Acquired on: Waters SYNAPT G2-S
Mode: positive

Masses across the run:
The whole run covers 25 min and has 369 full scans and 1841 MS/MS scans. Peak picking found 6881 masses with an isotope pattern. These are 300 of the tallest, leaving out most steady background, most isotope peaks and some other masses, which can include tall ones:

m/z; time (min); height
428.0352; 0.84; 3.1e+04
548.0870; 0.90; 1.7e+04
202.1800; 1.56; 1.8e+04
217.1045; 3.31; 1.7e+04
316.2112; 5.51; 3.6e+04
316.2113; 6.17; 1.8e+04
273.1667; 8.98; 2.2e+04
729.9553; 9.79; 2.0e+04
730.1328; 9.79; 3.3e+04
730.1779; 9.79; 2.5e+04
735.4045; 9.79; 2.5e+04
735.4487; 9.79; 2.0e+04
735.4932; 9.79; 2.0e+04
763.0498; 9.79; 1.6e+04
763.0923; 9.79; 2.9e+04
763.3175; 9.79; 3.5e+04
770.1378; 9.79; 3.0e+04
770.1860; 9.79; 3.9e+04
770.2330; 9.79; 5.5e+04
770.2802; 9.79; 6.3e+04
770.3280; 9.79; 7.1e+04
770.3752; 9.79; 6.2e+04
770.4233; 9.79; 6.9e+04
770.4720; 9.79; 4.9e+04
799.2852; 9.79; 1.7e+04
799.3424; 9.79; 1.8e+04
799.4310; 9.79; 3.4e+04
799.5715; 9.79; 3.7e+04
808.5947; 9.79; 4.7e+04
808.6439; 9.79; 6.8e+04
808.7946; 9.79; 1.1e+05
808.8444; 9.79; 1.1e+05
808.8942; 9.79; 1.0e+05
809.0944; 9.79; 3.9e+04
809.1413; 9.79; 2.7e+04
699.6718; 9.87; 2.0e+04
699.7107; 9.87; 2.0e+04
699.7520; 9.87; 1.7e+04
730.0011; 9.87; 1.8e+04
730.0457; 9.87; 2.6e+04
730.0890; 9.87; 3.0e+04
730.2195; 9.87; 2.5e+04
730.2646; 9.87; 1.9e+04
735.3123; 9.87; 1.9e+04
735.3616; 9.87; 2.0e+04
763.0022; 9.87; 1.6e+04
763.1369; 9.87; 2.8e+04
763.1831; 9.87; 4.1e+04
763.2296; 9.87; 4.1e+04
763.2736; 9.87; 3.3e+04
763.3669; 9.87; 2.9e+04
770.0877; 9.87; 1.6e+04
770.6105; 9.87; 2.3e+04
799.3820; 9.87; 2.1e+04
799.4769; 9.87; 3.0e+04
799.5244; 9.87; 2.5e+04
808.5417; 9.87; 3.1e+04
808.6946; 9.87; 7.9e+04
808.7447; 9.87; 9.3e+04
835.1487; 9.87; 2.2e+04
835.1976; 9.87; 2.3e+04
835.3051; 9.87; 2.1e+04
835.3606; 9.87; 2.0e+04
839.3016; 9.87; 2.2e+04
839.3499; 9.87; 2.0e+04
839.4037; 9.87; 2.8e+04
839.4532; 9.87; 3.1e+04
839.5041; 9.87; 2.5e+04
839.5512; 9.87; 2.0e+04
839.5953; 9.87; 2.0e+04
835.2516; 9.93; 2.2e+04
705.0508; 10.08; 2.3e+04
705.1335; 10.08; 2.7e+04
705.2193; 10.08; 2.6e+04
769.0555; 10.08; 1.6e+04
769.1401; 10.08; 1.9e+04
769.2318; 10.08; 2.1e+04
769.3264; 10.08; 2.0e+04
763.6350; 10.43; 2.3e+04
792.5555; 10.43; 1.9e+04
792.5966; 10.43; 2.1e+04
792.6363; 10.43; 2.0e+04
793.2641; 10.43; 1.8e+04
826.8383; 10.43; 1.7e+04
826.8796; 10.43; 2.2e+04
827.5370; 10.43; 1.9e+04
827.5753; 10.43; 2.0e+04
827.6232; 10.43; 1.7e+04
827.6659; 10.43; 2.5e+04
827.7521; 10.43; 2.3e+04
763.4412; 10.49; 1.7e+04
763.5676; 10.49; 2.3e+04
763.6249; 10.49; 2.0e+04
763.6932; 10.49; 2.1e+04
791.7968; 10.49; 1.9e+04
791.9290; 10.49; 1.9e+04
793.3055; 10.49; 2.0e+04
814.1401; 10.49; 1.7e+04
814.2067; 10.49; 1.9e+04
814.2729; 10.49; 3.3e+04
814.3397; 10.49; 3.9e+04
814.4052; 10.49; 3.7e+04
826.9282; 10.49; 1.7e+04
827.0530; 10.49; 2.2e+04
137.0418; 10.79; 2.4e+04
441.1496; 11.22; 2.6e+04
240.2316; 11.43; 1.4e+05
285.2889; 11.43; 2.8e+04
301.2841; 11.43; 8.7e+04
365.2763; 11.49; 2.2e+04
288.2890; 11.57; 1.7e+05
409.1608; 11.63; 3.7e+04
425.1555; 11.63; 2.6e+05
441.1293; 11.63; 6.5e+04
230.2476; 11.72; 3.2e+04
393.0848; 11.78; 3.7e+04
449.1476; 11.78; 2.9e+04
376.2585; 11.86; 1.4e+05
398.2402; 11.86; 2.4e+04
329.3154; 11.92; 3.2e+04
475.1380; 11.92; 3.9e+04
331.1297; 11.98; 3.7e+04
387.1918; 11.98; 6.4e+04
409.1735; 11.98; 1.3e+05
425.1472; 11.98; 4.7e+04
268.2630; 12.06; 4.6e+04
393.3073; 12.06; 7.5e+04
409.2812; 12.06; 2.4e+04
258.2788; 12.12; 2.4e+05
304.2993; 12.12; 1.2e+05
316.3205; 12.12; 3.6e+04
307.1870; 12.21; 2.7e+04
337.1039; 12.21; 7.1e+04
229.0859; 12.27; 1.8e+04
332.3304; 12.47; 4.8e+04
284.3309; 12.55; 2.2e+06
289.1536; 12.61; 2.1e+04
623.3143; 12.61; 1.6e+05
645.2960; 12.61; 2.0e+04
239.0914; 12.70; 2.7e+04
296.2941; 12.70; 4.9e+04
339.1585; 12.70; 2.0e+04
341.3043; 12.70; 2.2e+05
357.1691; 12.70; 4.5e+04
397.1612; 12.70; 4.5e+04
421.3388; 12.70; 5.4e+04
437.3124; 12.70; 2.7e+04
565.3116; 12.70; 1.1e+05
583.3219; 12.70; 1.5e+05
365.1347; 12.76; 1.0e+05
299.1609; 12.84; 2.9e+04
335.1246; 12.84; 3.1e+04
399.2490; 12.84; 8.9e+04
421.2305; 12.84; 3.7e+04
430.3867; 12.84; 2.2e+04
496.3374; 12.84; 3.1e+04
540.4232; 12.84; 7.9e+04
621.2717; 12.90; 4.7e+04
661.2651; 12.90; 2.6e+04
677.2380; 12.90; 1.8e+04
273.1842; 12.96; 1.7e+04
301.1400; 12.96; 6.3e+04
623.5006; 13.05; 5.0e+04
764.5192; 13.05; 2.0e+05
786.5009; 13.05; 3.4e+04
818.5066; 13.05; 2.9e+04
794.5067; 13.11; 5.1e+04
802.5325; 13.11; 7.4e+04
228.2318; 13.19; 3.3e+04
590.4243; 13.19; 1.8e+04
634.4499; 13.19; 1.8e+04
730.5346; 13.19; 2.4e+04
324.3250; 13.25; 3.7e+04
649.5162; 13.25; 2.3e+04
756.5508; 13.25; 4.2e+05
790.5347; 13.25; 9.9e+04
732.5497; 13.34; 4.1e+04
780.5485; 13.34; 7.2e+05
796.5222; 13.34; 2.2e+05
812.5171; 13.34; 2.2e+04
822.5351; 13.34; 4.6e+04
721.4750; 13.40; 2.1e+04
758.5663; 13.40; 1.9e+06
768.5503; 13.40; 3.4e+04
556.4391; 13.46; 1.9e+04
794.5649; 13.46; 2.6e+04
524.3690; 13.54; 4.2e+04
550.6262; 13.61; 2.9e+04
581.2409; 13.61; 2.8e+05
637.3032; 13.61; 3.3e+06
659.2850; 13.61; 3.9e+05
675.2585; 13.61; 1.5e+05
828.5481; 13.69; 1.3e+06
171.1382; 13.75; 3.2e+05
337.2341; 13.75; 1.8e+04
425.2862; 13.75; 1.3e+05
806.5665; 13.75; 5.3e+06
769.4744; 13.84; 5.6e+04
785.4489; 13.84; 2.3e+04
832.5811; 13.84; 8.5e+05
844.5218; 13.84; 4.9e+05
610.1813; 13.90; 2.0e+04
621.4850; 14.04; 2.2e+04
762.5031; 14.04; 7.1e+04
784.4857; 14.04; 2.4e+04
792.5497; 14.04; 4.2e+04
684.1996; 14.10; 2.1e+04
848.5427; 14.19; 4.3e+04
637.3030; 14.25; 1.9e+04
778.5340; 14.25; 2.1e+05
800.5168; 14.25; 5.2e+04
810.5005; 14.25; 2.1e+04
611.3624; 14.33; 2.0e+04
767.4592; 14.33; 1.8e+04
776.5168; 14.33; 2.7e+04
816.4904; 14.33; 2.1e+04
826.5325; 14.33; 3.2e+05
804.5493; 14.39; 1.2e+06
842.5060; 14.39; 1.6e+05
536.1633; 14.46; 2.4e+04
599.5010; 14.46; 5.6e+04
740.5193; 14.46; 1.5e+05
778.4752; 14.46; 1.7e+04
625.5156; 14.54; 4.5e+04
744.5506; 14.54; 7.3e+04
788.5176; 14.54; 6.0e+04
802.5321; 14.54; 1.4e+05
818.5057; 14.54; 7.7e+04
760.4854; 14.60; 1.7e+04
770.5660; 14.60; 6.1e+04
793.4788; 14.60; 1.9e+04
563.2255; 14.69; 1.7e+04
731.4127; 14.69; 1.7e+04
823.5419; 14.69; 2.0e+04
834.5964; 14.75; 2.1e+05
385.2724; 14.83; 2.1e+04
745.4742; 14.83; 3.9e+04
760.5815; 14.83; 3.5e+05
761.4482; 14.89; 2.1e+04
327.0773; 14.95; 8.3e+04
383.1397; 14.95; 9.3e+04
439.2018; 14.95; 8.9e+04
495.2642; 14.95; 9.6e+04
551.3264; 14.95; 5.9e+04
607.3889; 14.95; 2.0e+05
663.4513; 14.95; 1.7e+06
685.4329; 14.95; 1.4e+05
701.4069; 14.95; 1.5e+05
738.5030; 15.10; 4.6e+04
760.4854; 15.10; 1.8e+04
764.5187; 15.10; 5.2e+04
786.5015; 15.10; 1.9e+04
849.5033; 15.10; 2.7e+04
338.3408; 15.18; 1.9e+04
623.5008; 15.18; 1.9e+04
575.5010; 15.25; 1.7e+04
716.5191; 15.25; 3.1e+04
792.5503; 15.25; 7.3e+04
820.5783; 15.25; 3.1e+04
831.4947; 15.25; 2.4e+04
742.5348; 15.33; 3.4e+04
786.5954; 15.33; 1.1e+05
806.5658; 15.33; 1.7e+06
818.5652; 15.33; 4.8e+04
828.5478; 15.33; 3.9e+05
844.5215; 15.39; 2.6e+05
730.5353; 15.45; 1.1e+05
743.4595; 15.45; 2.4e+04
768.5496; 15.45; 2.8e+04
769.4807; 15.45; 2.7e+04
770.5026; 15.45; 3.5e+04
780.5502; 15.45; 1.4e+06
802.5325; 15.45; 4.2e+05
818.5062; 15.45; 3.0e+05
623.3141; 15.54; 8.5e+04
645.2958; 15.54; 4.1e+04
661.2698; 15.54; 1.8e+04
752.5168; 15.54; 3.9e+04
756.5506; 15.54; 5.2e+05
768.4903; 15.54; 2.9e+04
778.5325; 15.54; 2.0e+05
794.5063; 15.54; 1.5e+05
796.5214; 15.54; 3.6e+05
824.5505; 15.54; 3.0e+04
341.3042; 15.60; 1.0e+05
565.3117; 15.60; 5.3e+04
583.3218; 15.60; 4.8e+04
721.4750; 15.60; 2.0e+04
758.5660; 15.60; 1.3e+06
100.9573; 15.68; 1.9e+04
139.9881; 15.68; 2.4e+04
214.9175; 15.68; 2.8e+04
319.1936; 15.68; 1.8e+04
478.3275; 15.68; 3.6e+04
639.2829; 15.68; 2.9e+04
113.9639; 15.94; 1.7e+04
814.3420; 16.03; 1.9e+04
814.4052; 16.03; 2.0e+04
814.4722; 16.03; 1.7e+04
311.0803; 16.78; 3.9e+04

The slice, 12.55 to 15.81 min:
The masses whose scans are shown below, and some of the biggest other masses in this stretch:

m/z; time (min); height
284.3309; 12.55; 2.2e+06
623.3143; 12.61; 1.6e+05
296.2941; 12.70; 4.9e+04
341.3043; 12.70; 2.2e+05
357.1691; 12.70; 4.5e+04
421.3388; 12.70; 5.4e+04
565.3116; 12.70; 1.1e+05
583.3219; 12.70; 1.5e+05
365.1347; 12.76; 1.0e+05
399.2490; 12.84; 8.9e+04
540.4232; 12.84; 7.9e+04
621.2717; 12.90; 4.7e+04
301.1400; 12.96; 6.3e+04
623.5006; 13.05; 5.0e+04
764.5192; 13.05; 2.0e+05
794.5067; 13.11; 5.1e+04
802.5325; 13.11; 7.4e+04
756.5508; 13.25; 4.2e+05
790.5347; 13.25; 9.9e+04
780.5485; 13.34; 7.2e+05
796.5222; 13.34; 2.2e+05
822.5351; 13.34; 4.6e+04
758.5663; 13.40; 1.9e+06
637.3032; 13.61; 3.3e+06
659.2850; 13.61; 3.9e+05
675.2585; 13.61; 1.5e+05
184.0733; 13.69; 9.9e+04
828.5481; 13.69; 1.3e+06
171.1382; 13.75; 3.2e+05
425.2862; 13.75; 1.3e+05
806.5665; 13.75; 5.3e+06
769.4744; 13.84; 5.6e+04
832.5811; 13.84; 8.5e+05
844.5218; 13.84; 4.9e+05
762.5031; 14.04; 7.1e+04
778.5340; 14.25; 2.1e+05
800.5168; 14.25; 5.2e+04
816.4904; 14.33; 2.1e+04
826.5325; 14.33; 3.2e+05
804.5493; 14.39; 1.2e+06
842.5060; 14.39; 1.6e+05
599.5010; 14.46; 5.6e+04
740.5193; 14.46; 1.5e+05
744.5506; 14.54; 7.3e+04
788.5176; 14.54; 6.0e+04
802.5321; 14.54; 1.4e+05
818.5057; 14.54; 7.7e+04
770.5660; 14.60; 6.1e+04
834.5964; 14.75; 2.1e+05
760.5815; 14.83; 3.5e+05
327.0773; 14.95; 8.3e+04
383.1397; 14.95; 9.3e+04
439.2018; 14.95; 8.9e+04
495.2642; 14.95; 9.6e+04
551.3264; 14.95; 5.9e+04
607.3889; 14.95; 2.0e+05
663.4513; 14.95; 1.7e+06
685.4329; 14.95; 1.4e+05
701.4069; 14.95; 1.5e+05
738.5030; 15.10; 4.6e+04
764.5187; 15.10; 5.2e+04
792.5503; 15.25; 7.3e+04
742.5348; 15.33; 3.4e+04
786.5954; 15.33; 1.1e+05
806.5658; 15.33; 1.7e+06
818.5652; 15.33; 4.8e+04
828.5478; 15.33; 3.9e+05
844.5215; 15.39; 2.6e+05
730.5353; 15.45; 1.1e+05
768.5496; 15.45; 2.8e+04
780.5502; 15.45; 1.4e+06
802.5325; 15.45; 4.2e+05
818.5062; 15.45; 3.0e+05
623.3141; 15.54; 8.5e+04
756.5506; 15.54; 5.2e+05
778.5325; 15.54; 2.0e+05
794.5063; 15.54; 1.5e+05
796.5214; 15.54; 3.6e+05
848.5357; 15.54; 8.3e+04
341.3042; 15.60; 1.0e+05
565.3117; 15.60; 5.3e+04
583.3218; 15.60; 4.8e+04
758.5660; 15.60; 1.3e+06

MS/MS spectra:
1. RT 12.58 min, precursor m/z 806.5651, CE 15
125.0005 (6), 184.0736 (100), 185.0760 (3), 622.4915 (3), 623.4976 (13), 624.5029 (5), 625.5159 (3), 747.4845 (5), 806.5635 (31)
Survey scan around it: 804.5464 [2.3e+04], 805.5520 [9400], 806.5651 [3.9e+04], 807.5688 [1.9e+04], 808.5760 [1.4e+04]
Likely formula C46H80NO8P ([M+H]+, ion C46H81NO8P+). Likely class: Glycerophospholipids.
Peaks:
  125.0005 C2H6O4P+
  184.0736 C5H15NO4P+
  806.5635 precursor

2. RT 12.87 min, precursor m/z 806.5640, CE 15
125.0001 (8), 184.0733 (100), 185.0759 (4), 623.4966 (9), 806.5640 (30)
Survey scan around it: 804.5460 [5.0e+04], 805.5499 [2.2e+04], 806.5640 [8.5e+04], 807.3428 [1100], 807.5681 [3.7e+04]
Likely formula C46H80NO8P ([M+H]+, ion C46H81NO8P+).
Peaks:
  125.0001 C2H6O4P+
  184.0733 C5H15NO4P+
  806.5640 precursor

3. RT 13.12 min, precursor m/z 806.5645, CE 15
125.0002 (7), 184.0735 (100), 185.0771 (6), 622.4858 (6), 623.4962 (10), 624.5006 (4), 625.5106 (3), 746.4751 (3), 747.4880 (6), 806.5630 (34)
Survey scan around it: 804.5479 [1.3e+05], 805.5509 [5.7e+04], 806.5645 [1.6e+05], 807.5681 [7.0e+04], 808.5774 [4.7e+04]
Likely formula C46H80NO8P ([M+H]+, ion C46H81NO8P+).
Peaks:
  125.0002 C2H6O4P+
  184.0735 C5H15NO4P+
  622.4858 C40H64NO4+
  806.5630 precursor

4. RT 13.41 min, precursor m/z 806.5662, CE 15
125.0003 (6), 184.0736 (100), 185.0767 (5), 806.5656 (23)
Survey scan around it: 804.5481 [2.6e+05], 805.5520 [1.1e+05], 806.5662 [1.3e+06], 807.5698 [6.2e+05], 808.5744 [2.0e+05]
Likely formula C46H80NO8P ([M+H]+, ion C46H81NO8P+). Likely class: Glycerophospholipids.
Peaks:
  125.0003 C2H6O4P+
  184.0736 C5H15NO4P+
  806.5656 precursor

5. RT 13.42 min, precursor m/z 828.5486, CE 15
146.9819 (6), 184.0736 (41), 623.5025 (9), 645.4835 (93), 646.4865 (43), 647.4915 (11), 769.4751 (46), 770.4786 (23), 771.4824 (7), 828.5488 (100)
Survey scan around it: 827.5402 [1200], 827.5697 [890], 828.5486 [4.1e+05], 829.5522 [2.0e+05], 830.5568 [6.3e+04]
This mass peaks at the same time as that of scan 1, and the two masses fit one molecule, C46H80NO8P, as [M+H]+ there and [M+Na]+ here. The ion is then C46H80NNaO8P+.
Peaks:
  146.9819 C2H5NaO4P+
  769.4751 C43H71NaO8P+
  770.4786 C42H70NNaO8P+
  828.5488 precursor

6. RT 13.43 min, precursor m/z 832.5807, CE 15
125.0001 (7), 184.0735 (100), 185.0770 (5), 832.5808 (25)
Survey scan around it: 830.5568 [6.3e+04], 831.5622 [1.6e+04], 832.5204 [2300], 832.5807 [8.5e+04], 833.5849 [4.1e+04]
Fragments are those of a phosphatidylcholine. Mass fits PC 40:7, C48H82NO8P, as [M+H]+. Sum composition; the individual chains are not resolved.
Peaks:
  125.0001 C2H6O4P+
  184.0735 C5H15NO4P+
  832.5808 precursor

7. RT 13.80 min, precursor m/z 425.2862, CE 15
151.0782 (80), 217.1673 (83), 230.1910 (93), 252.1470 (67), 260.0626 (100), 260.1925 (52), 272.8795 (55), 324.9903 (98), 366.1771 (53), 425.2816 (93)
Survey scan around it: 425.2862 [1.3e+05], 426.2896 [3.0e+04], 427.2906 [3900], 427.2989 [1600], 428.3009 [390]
No confident match or formula.

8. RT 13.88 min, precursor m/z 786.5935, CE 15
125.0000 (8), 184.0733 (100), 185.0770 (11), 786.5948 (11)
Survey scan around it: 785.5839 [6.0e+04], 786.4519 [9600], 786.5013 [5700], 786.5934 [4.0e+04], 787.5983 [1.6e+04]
Ion formula C44H85NO8P+; adduct and structure open.
Peaks:
  125.0000 C2H6O4P+
  184.0733 C5H15NO4P+
  786.5948 precursor

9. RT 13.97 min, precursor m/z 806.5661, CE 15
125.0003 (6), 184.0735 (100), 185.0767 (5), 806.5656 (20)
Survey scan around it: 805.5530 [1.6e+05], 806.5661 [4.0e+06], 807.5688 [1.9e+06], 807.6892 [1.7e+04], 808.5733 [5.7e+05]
Likely formula C46H80NO8P ([M+H]+, ion C46H81NO8P+).
Peaks:
  125.0003 C2H6O4P+
  184.0735 C5H15NO4P+
  806.5656 precursor

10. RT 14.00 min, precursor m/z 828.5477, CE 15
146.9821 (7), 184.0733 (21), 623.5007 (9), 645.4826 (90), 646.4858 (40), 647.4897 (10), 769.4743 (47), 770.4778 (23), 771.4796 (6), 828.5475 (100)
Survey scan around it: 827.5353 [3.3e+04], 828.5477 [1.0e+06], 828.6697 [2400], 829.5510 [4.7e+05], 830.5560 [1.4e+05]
This mass peaks at the same time as that of scan 1, and together they fit one molecule, C46H80NO8P, as [M+H]+ there and [M+Na]+ here. The ion is then C46H80NNaO8P+.
Peaks:
  146.9821 C2H5NaO4P+
  769.4743 C43H71NaO8P+
  770.4778 C42H70NNaO8P+
  828.5475 precursor

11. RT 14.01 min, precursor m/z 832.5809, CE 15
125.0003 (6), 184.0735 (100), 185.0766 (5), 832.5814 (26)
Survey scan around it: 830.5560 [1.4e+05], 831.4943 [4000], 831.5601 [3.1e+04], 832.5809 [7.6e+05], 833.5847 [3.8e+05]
Ion formula C46H84NNaO8P+; adduct and structure open. Likely class: Glycerophospholipids. Another ion of the same compound would help confirm this.

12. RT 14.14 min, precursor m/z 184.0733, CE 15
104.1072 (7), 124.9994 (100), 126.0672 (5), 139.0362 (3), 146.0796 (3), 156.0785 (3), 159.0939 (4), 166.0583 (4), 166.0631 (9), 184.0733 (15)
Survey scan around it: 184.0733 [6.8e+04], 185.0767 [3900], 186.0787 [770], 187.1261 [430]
Ion formula C5H15NO4P+; adduct and structure open. Possibly formed in the source.
Peaks:
  104.1072 C5H14NO+
  124.9994 C2H6O4P+
  166.0631 C5H13NO3P+
  184.0733 precursor

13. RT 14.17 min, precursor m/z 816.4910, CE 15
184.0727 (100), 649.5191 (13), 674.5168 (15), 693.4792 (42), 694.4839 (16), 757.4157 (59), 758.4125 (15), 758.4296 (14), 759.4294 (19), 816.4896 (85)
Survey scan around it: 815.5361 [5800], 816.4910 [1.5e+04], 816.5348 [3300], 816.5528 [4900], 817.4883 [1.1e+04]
Probably PC 36:6, C44H76NO8P, as [M+K]+. Another ion of the same compound would help confirm this. The spectrum may be mixed.
Peaks:
  693.4792 C42H71KO3P+
  757.4157 C41H67KO8P+
  758.4125 C40H66KNO8P+
  758.4296 C41H68KO8P+•
  816.4896 precursor

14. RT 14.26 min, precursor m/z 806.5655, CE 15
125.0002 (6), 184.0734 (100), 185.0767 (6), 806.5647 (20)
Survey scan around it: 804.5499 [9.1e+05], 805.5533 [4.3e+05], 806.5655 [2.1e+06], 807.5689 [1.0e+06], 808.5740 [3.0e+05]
Likely formula C46H80NO8P ([M+H]+, ion C46H81NO8P+).
Peaks:
  125.0002 C2H6O4P+
  184.0734 C5H15NO4P+
  806.5647 precursor

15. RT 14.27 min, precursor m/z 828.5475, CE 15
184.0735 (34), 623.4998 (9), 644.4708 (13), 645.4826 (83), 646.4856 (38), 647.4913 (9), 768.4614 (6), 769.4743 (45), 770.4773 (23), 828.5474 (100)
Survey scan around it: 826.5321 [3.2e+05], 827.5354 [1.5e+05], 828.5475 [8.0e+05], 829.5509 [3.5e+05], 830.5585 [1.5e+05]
This mass peaks at the same time as that of scan 1, and together they fit one molecule, C46H80NO8P, as [M+H]+ there and [M+Na]+ here. The ion is then C46H80NNaO8P+.
Peaks:
  769.4743 C43H71NaO8P+
  770.4773 C42H70NNaO8P+
  828.5474 precursor

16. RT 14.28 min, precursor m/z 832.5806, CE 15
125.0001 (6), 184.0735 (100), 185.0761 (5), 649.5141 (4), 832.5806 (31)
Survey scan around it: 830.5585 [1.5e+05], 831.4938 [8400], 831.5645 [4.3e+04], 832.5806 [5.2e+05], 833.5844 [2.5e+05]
Ion formula C46H84NNaO8P+; adduct and structure open. Another ion of the same compound would help confirm this.

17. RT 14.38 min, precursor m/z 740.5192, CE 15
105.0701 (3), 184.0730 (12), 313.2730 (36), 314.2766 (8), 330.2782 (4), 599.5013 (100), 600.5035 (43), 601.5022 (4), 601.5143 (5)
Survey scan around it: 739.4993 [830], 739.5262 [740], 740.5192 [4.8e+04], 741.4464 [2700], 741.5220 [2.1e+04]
Ion formula C41H75NO8P+; adduct and structure open. Likely class: Glycerophospholipids.
Peaks:
  184.0730 C5H15NO4P+
  313.2730 C19H37O3+
  330.2782 C22H36NO+
  599.5013 C39H67O4+

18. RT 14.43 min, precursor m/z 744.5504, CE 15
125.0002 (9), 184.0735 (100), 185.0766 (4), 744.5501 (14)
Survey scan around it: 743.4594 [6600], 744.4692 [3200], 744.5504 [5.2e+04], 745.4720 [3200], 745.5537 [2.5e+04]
Ion formula C41H79NO8P+; adduct and structure open.
Peaks:
  125.0002 C2H6O4P+
  184.0735 C5H15NO4P+
  744.5501 precursor

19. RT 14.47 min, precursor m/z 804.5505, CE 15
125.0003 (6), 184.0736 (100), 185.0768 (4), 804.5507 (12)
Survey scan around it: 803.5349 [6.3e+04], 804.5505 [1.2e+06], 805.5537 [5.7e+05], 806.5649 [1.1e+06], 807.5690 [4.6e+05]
Lipid PC 38:7 (C46H78NO8P, [M+H]+); chains and positions are not fixed.
Peaks:
  125.0003 C2H6O4P+
  184.0736 C5H15NO4P+
  804.5507 precursor

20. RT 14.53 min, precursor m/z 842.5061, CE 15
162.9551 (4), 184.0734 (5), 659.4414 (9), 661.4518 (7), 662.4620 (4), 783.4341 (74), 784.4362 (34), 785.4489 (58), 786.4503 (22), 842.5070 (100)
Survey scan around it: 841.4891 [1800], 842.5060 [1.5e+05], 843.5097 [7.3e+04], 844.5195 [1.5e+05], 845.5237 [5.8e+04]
Comes out with scan 19, and the two masses fit one molecule, C46H78NO8P, as [M+H]+ there and [M+K]+ here. Lipid PC 38:7 (C46H78NO8P, [M+K]+); chains and positions are not fixed. Another ion of the same compound would help confirm this.
Peaks:
  162.9551 C2H5KO4P+
  783.4341 C43H69KO8P+
  785.4489 C43H71KO8P+
  842.5070 precursor

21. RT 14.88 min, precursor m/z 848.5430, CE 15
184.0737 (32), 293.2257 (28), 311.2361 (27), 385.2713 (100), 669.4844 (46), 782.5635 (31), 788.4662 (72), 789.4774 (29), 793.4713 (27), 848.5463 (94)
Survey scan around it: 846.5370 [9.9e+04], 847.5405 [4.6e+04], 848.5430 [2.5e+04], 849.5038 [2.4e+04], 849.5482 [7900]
No confident match or formula.

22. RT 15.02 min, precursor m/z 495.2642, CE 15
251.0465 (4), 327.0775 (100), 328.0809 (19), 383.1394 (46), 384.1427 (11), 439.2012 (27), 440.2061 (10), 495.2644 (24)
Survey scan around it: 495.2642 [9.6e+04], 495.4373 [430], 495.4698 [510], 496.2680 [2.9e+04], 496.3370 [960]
[M+H]+ of C30H39O4P; best candidate, uncertain: tris(4-tert-butylphenyl) phosphate, CC(C)(C)c1ccc(OP(=O)(Oc2ccc(C(C)(C)C)cc2)Oc2ccc(C(C)(C)C)cc2)cc1.
Peaks:
  251.0465 C12H12O4P+
  327.0775 C18H16O4P+
  383.1394 C22H24O4P+
  439.2012 C26H32O4P+
  495.2644 precursor
Possible structures for C30H39O4P [M+H]+ (probability):
  tris(4-tert-butylphenyl) phosphate, CC(C)(C)c1ccc(OP(=O)(Oc2ccc(C(C)(C)C)cc2)Oc2ccc(C(C)(C)C)cc2)cc1 51%
  Tris(tert-butylphenyl) phosphate, CC(C)(C)c1ccccc1OP(=O)(Oc1ccccc1C(C)(C)C)Oc1ccccc1C(C)(C)C 9%
  tris[4-(2-methylpropyl)phenyl] phosphate, CC(C)Cc1ccc(OP(=O)(Oc2ccc(CC(C)C)cc2)Oc2ccc(CC(C)C)cc2)cc1 6%
  not listed 34%

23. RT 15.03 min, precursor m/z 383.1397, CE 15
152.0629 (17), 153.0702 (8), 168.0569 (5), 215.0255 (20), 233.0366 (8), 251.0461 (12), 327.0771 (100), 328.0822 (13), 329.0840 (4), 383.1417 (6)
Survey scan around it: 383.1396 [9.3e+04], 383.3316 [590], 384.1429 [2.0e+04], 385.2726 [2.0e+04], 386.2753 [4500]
Appears at about the same time as scan 22, whose fragments include this mass, so it may be a piece formed before the scan. Without that clue: Likely formula C22H23O4P ([M+H]+, ion C22H24O4P+).
Peaks:
  152.0629 C12H8+•
  153.0702 C12H9+
  233.0366 C12H10O3P+
  251.0461 C12H12O4P+
  327.0771 C18H16O4P+
  383.1417 precursor
Possible structures for C22H23O4P [M+H]+ (probability):
  (2-tert-butylphenyl) diphenyl phosphate, CC(C)(C)c1ccccc1OP(=O)(Oc1ccccc1)Oc1ccccc1 33%
  (4-tert-butylphenyl) diphenyl phosphate, CC(C)(C)c1ccc(OP(=O)(Oc2ccccc2)Oc2ccccc2)cc1 14%
  (4-butan-2-ylphenyl) diphenyl phosphate, CCC(C)c1ccc(OP(=O)(Oc2ccccc2)Oc2ccccc2)cc1 6%
  bis(2-ethylphenyl) phenyl phosphate, CCc1ccccc1OP(=O)(Oc1ccccc1)Oc1ccccc1CC 3%
  not listed 44%

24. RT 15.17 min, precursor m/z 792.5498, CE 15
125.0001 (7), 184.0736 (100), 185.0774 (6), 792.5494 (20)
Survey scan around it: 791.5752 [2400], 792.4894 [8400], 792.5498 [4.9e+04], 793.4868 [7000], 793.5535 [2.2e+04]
Ion formula C45H79NO8P+; adduct and structure open.
Peaks:
  125.0001 C2H6O4P+
  184.0736 C5H15NO4P+
  792.5494 precursor

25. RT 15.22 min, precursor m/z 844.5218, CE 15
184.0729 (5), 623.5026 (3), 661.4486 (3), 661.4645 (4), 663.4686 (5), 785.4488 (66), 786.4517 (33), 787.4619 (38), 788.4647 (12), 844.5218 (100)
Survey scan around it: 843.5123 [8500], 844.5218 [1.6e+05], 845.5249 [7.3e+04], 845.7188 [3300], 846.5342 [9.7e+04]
Probably PC 38:6, C46H80NO8P, as [M+K]+. Another ion of the same compound would help confirm this.
Peaks:
  785.4488 C43H71KO8P+
  786.4517 C42H70KNO8P+
  787.4619 C43H73KO8P+
  844.5218 precursor

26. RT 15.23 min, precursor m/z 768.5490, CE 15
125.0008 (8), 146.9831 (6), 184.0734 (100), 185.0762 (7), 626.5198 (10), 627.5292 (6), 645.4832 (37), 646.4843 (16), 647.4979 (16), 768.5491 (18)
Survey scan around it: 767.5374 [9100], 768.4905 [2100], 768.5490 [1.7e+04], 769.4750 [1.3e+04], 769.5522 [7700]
Best ion formula, uncertain: C43H79NO8P+.
Peaks:
  125.0008 C2H6O4P+
  146.9831 C4H4O4P+
  184.0734 C5H15NO4P+
  645.4832 C36H70O7P+
  647.4979 C36H72O7P+
  768.5491 precursor

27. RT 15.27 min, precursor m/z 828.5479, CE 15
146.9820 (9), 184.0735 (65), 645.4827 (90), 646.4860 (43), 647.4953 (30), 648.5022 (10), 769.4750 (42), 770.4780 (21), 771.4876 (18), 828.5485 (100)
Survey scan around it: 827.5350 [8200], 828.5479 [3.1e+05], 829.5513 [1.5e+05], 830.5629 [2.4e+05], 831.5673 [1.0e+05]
Appears at about the same time as scan 25, and together they fit one molecule, C46H80NO8P, as [M+K]+ there and [M+Na]+ here. Tentatively the lipid PC 38:6 (C46H80NO8P, [M+Na]+).
Peaks:
  146.9820 C2H5NaO4P+
  769.4750 C43H71NaO8P+
  770.4780 C42H70NNaO8P+
  771.4876 C43H73NaO8P+
  828.5485 precursor

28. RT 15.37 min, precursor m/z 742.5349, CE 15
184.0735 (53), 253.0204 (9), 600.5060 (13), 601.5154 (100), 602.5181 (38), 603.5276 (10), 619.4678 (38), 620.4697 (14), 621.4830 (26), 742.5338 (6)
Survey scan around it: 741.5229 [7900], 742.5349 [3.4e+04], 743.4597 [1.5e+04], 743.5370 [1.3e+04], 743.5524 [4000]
Ion formula C41H77NO8P+; adduct and structure open.
Peaks:
  184.0735 C5H15NO4P+
  601.5154 C39H69O4+
  619.4678 C34H68O7P+
  621.4830 C34H70O7P+
  742.5338 precursor

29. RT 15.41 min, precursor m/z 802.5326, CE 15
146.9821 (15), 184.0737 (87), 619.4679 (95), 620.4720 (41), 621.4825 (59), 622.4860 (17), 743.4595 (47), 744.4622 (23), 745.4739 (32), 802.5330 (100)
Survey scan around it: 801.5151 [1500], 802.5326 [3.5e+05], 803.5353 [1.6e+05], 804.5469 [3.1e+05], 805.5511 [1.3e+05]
Ion formula C44H78NNaO8P+; adduct and structure open.
Peaks:
  146.9821 C2H5NaO4P+
  743.4595 C41H69NaO8P+
  745.4739 C41H71NaO8P+
  802.5330 precursor

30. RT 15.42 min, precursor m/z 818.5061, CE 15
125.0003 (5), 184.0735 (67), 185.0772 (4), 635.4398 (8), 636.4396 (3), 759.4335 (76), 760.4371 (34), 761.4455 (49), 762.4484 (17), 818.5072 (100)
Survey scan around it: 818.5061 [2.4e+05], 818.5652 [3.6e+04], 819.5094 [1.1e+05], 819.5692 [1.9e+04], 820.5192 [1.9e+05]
Appears at about the same time as scan 29, and together they fit one molecule, C44H78NO8P, as [M+Na]+ there and [M+K]+ here. Lipid PC 36:5 (C44H78NO8P, [M+K]+); chains and positions are not fixed. Another ion of the same compound would help confirm this.
Peaks:
  759.4335 C41H69KO8P+
  818.5072 precursor

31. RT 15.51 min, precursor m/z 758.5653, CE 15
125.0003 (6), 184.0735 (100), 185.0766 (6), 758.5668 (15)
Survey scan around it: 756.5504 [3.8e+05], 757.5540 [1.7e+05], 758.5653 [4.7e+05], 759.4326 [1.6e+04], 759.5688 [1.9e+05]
Lipid PC 34:2 (C42H80NO8P, [M+H]+); chains and positions are not fixed.
Peaks:
  125.0003 C2H6O4P+
  184.0735 C5H15NO4P+
  758.5668 precursor

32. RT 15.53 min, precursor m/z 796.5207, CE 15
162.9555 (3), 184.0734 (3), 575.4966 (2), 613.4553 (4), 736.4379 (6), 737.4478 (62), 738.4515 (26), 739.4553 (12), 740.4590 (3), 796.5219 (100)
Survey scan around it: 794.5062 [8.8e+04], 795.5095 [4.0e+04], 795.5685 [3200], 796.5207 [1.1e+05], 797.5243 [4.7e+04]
Elutes with scan 31, and together they fit one molecule, C42H80NO8P, as [M+H]+ there and [M+K]+ here. Probably PC 34:2, C42H80NO8P, as [M+K]+. Another ion of the same compound would help confirm this.
Peaks:
  162.9555 C2H5KO4P+
  737.4478 C39H71KO8P+
  796.5219 precursor

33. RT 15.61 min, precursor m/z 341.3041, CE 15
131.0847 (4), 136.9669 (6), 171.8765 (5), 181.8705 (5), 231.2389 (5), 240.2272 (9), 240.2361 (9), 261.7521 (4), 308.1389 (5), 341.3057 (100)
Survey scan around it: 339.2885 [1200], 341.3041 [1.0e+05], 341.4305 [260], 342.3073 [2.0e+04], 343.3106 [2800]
Best ion formula, uncertain: C21H41O3+. A better scan would help confirm this.

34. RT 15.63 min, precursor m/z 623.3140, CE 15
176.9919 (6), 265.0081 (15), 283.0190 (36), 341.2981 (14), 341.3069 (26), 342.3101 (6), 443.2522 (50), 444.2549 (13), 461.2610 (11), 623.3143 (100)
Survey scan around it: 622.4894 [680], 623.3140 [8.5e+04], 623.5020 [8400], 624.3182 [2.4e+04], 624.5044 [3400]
Probably LPI 18:0, C27H53O12P, as [M+Na]+.
Peaks:
  176.9919 C3H7NaO5P+
  265.0081 C6H11NaO8P+
  283.0190 C6H13NaO9P+
  341.3069 C21H41O3+
  443.2522 C21H41NaO6P+
  623.3143 precursor

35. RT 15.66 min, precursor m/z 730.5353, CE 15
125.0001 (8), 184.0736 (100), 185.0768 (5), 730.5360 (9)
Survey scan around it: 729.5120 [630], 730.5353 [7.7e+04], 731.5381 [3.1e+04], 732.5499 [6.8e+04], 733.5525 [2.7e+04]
Ion formula C40H77NO8P+; adduct and structure open. Likely class: Glycerophospholipids.
Peaks:
  125.0001 C2H6O4P+
  184.0736 C5H15NO4P+
  730.5360 precursor

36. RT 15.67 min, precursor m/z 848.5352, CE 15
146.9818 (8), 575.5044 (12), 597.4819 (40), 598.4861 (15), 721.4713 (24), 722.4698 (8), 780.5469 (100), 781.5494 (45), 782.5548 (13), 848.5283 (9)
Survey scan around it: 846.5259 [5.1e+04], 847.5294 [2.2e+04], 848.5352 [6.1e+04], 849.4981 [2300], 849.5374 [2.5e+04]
Best ion formula, uncertain: C45H80NNaO10P+. Another ion of the same compound would help confirm this.
Peaks:
  146.9818 C2H5NaO4P+

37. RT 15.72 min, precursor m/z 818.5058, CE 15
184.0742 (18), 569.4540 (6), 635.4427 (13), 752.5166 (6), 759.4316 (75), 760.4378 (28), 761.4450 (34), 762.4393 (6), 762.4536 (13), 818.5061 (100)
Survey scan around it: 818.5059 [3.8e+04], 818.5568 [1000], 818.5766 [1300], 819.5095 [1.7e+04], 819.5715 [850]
This mass peaks at the same time as that of scan 29, and the two masses fit one molecule, C44H78NO8P, as [M+Na]+ there and [M+K]+ here. Probably PC 36:5, C44H78NO8P, as [M+K]+. Another ion of the same compound would help confirm this.
Peaks:
  759.4316 C41H69KO8P+
  818.5061 precursor

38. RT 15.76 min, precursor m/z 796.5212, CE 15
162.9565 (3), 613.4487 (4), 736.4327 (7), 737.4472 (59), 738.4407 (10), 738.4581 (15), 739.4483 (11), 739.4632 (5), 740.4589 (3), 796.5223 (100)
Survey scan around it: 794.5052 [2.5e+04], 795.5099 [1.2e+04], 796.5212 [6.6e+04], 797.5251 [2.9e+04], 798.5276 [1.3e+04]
This mass peaks at the same time as that of scan 31, and the two masses fit one molecule, C42H80NO8P, as [M+H]+ there and [M+K]+ here. Probably PC 34:2, C42H80NO8P, as [M+K]+. Another ion of the same compound would help confirm this.
Peaks:
  162.9565 C2H5KO4P+
  737.4472 C39H71KO8P+
  738.4581 C39H72KO8P+•
  740.4589 C38H72KNO8P+
  796.5223 precursor

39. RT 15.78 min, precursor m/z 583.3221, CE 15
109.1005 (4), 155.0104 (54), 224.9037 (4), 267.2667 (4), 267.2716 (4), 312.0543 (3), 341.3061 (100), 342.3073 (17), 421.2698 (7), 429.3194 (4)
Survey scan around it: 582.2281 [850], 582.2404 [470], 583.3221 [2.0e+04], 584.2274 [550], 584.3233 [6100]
Probably LPI 18:0, C27H53O12P, as [M+H-H2O]+.
Peaks:
  109.1005 C8H13+
  155.0104 C3H8O5P+
  267.2667 C18H35O+
  341.3061 C21H41O3+
  421.2698 C21H42O6P+
  429.3194 C24H45O6+

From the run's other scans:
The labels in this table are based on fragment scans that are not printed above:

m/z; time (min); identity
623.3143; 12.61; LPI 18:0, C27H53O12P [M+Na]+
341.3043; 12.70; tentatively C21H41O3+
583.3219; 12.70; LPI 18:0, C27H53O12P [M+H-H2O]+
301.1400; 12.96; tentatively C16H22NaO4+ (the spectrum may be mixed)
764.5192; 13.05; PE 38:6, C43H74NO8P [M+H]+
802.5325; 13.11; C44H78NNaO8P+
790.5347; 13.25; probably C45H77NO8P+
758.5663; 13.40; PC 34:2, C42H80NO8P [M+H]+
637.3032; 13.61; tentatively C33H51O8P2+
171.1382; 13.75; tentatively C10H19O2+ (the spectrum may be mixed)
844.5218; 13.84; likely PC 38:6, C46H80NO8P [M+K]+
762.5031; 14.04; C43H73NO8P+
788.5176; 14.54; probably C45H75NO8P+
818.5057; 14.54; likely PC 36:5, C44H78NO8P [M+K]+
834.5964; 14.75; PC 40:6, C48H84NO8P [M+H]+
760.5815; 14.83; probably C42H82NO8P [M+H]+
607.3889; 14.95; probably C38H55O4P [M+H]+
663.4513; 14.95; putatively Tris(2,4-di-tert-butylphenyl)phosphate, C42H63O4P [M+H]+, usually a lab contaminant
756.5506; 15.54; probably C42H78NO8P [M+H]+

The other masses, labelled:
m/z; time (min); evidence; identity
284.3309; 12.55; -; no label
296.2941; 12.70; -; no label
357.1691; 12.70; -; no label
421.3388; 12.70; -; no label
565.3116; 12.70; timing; probably [M+H-2H2O]+ of the molecule that gives 583.3219 (LPI 18:0)
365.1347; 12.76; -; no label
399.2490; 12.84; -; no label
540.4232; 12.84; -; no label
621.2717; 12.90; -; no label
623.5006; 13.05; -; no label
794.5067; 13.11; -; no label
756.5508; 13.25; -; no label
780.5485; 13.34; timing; probably [M+Na]+ of the molecule that gives 758.5663 (PC 34:2)
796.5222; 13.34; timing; probably [M+K]+ of the molecule that gives 758.5663 (PC 34:2)
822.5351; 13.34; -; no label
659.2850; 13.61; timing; probably [M+Na]+ of the molecule that gives 637.3032 (tentatively C33H50O8P2)
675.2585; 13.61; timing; probably [M+K]+ of the molecule that gives 637.3032 (tentatively C33H50O8P2)
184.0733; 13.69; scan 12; probably C5H15NO4P+
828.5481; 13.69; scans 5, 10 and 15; C46H80NNaO8P+
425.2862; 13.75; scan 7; no label
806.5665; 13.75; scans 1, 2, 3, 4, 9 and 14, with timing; probably [M+H]+ of the molecule that gives 844.5218 (likely PC 38:6)
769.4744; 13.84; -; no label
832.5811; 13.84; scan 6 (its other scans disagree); PC 40:7, C48H82NO8P [M+H]+
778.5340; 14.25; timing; probably [M+H]+ of the molecule that gives 816.4904 (likely PC 36:6)
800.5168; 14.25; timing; probably [M+Na]+ of the molecule that gives 816.4904 (likely PC 36:6)
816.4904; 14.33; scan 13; likely PC 36:6, C44H76NO8P [M+K]+ (the spectrum may be mixed)
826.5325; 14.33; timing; probably [M+Na]+ of the molecule that gives 804.5493 (PC 38:7)
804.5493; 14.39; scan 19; PC 38:7, C46H78NO8P [M+H]+
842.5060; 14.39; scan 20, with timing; probably [M+K]+ of the molecule that gives 804.5493 (PC 38:7)
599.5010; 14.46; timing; probably an in-source fragment of the molecule that gives 740.5193 (C41H75NO8P+)
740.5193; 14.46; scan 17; C41H75NO8P+
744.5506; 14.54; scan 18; C41H79NO8P+
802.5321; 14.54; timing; probably [M+Na]+ of the molecule that gives 818.5057 (likely PC 36:5)
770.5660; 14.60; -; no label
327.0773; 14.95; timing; probably an in-source fragment of the molecule that gives 495.2642 (tentatively tris(4-tert-butylphenyl) phosphate), usually a lab contaminant
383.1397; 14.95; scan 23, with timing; C22H24O4P+, probably an in-source fragment of the molecule that gives 495.2642 (tentatively tris(4-tert-butylphenyl) phosphate), usually a lab contaminant
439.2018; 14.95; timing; probably an in-source fragment of the molecule that gives 495.2642 (tentatively tris(4-tert-butylphenyl) phosphate), usually a lab contaminant
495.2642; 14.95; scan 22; tentatively tris(4-tert-butylphenyl) phosphate, C30H39O4P [M+H]+, usually a lab contaminant
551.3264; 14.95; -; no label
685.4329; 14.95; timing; probably [M+Na]+ of the molecule that gives 663.4513 (putatively Tris(2,4-di-tert-butylphenyl)phosphate), usually a lab contaminant
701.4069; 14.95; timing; probably [M+K]+ of the molecule that gives 663.4513 (putatively Tris(2,4-di-tert-butylphenyl)phosphate), usually a lab contaminant
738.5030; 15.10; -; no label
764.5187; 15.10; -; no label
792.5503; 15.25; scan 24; C45H79NO8P+
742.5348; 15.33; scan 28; C41H77NO8P+
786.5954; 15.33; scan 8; C44H85NO8P+
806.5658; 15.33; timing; probably [M+H]+ of the molecule that gives 844.5215 (likely PC 38:6)
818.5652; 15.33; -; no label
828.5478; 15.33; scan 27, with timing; probably [M+Na]+ of the molecule that gives 844.5215 (likely PC 38:6)
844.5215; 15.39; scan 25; likely PC 38:6, C46H80NO8P [M+K]+
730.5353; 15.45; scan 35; C40H77NO8P+
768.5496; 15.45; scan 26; tentatively C43H79NO8P+
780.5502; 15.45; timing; probably [M+H]+ of the molecule that gives 818.5062 (likely PC 36:5)
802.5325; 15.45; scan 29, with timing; probably [M+Na]+ of the molecule that gives 818.5062 (likely PC 36:5)
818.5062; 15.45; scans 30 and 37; likely PC 36:5, C44H78NO8P [M+K]+
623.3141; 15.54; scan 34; likely LPI 18:0, C27H53O12P [M+Na]+
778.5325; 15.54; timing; probably [M+Na]+ of the molecule that gives 756.5506 (C42H78NO8P)
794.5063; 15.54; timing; probably [M+K]+ of the molecule that gives 756.5506 (C42H78NO8P)
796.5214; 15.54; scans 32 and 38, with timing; probably [M+K]+ of the molecule that gives 758.5660 (PC 34:2)
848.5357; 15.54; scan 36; tentatively C45H80NNaO10P+
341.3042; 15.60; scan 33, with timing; C21H41O3+, probably an in-source fragment of the molecule that gives 623.3141 (likely LPI 18:0)
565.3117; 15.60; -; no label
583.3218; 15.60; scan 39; likely LPI 18:0, C27H53O12P [M+H-H2O]+
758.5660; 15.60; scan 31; PC 34:2, C42H80NO8P [M+H]+

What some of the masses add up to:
- At 12.70 min, 2 masses probably come from one molecule, LPI 18:0 (C27H53O12P): 583.3219 [M+H-H2O]+ and 565.3116 [M+H-2H2O]+.
- At 13.40 min, 3 masses probably come from one molecule, PC 34:2 (C42H80NO8P): 758.5663 [M+H]+, 780.5485 [M+Na]+ and 796.5222 [M+K]+.
- At 13.61 min, 3 masses probably come from one molecule, C33H50O8P2: 637.3032 [M+H]+, 659.2850 [M+Na]+ and 675.2585 [M+K]+.
- At 13.84 min, 2 masses probably come from one molecule, likely PC 38:6 (C46H80NO8P): 844.5218 [M+K]+ and 806.5665 [M+H]+.
- At 14.33 min, 3 masses probably come from one molecule, likely PC 36:6 (C44H76NO8P): 816.4904 [M+K]+, 778.5340 [M+H]+ and 800.5168 [M+Na]+.
- At 14.39 min, 3 masses probably come from one molecule, PC 38:7 (C46H78NO8P): 804.5493 [M+H]+, 826.5325 [M+Na]+ and 842.5060 [M+K]+.
- At 14.54 min, 2 masses probably come from one molecule, likely PC 36:5 (C44H78NO8P): 818.5057 [M+K]+ and 802.5321 [M+Na]+.
- At 14.95 min, 3 masses probably come from one molecule, putatively Tris(2,4-di-tert-butylphenyl)phosphate (C42H63O4P), usually a lab contaminant: 663.4513 [M+H]+, 685.4329 [M+Na]+ and 701.4069 [M+K]+.
- At 14.95 min, 4 masses probably come from one molecule, tentatively tris(4-tert-butylphenyl) phosphate (C30H39O4P), usually a lab contaminant: 495.2642 [M+H]+, 327.0773 fragment, 383.1397 fragment and 439.2018 fragment.
- At 15.39 min, 3 masses probably come from one molecule, likely PC 38:6 (C46H80NO8P): 844.5215 [M+K]+, 806.5658 [M+H]+ and 828.5478 [M+Na]+.
- At 15.45 min, 3 masses probably come from one molecule, likely PC 36:5 (C44H78NO8P): 818.5062 [M+K]+, 780.5502 [M+H]+ and 802.5325 [M+Na]+.
- At 15.54 min, 2 masses probably come from one molecule, likely LPI 18:0 (C27H53O12P): 623.3141 [M+Na]+ and 341.3042 fragment.
- At 15.54 min, 3 masses probably come from one molecule, C42H78NO8P: 756.5506 [M+H]+, 778.5325 [M+Na]+ and 794.5063 [M+K]+.
- At 15.60 min, 2 masses probably come from one molecule, PC 34:2 (C42H80NO8P): 758.5660 [M+H]+ and 796.5214 [M+K]+.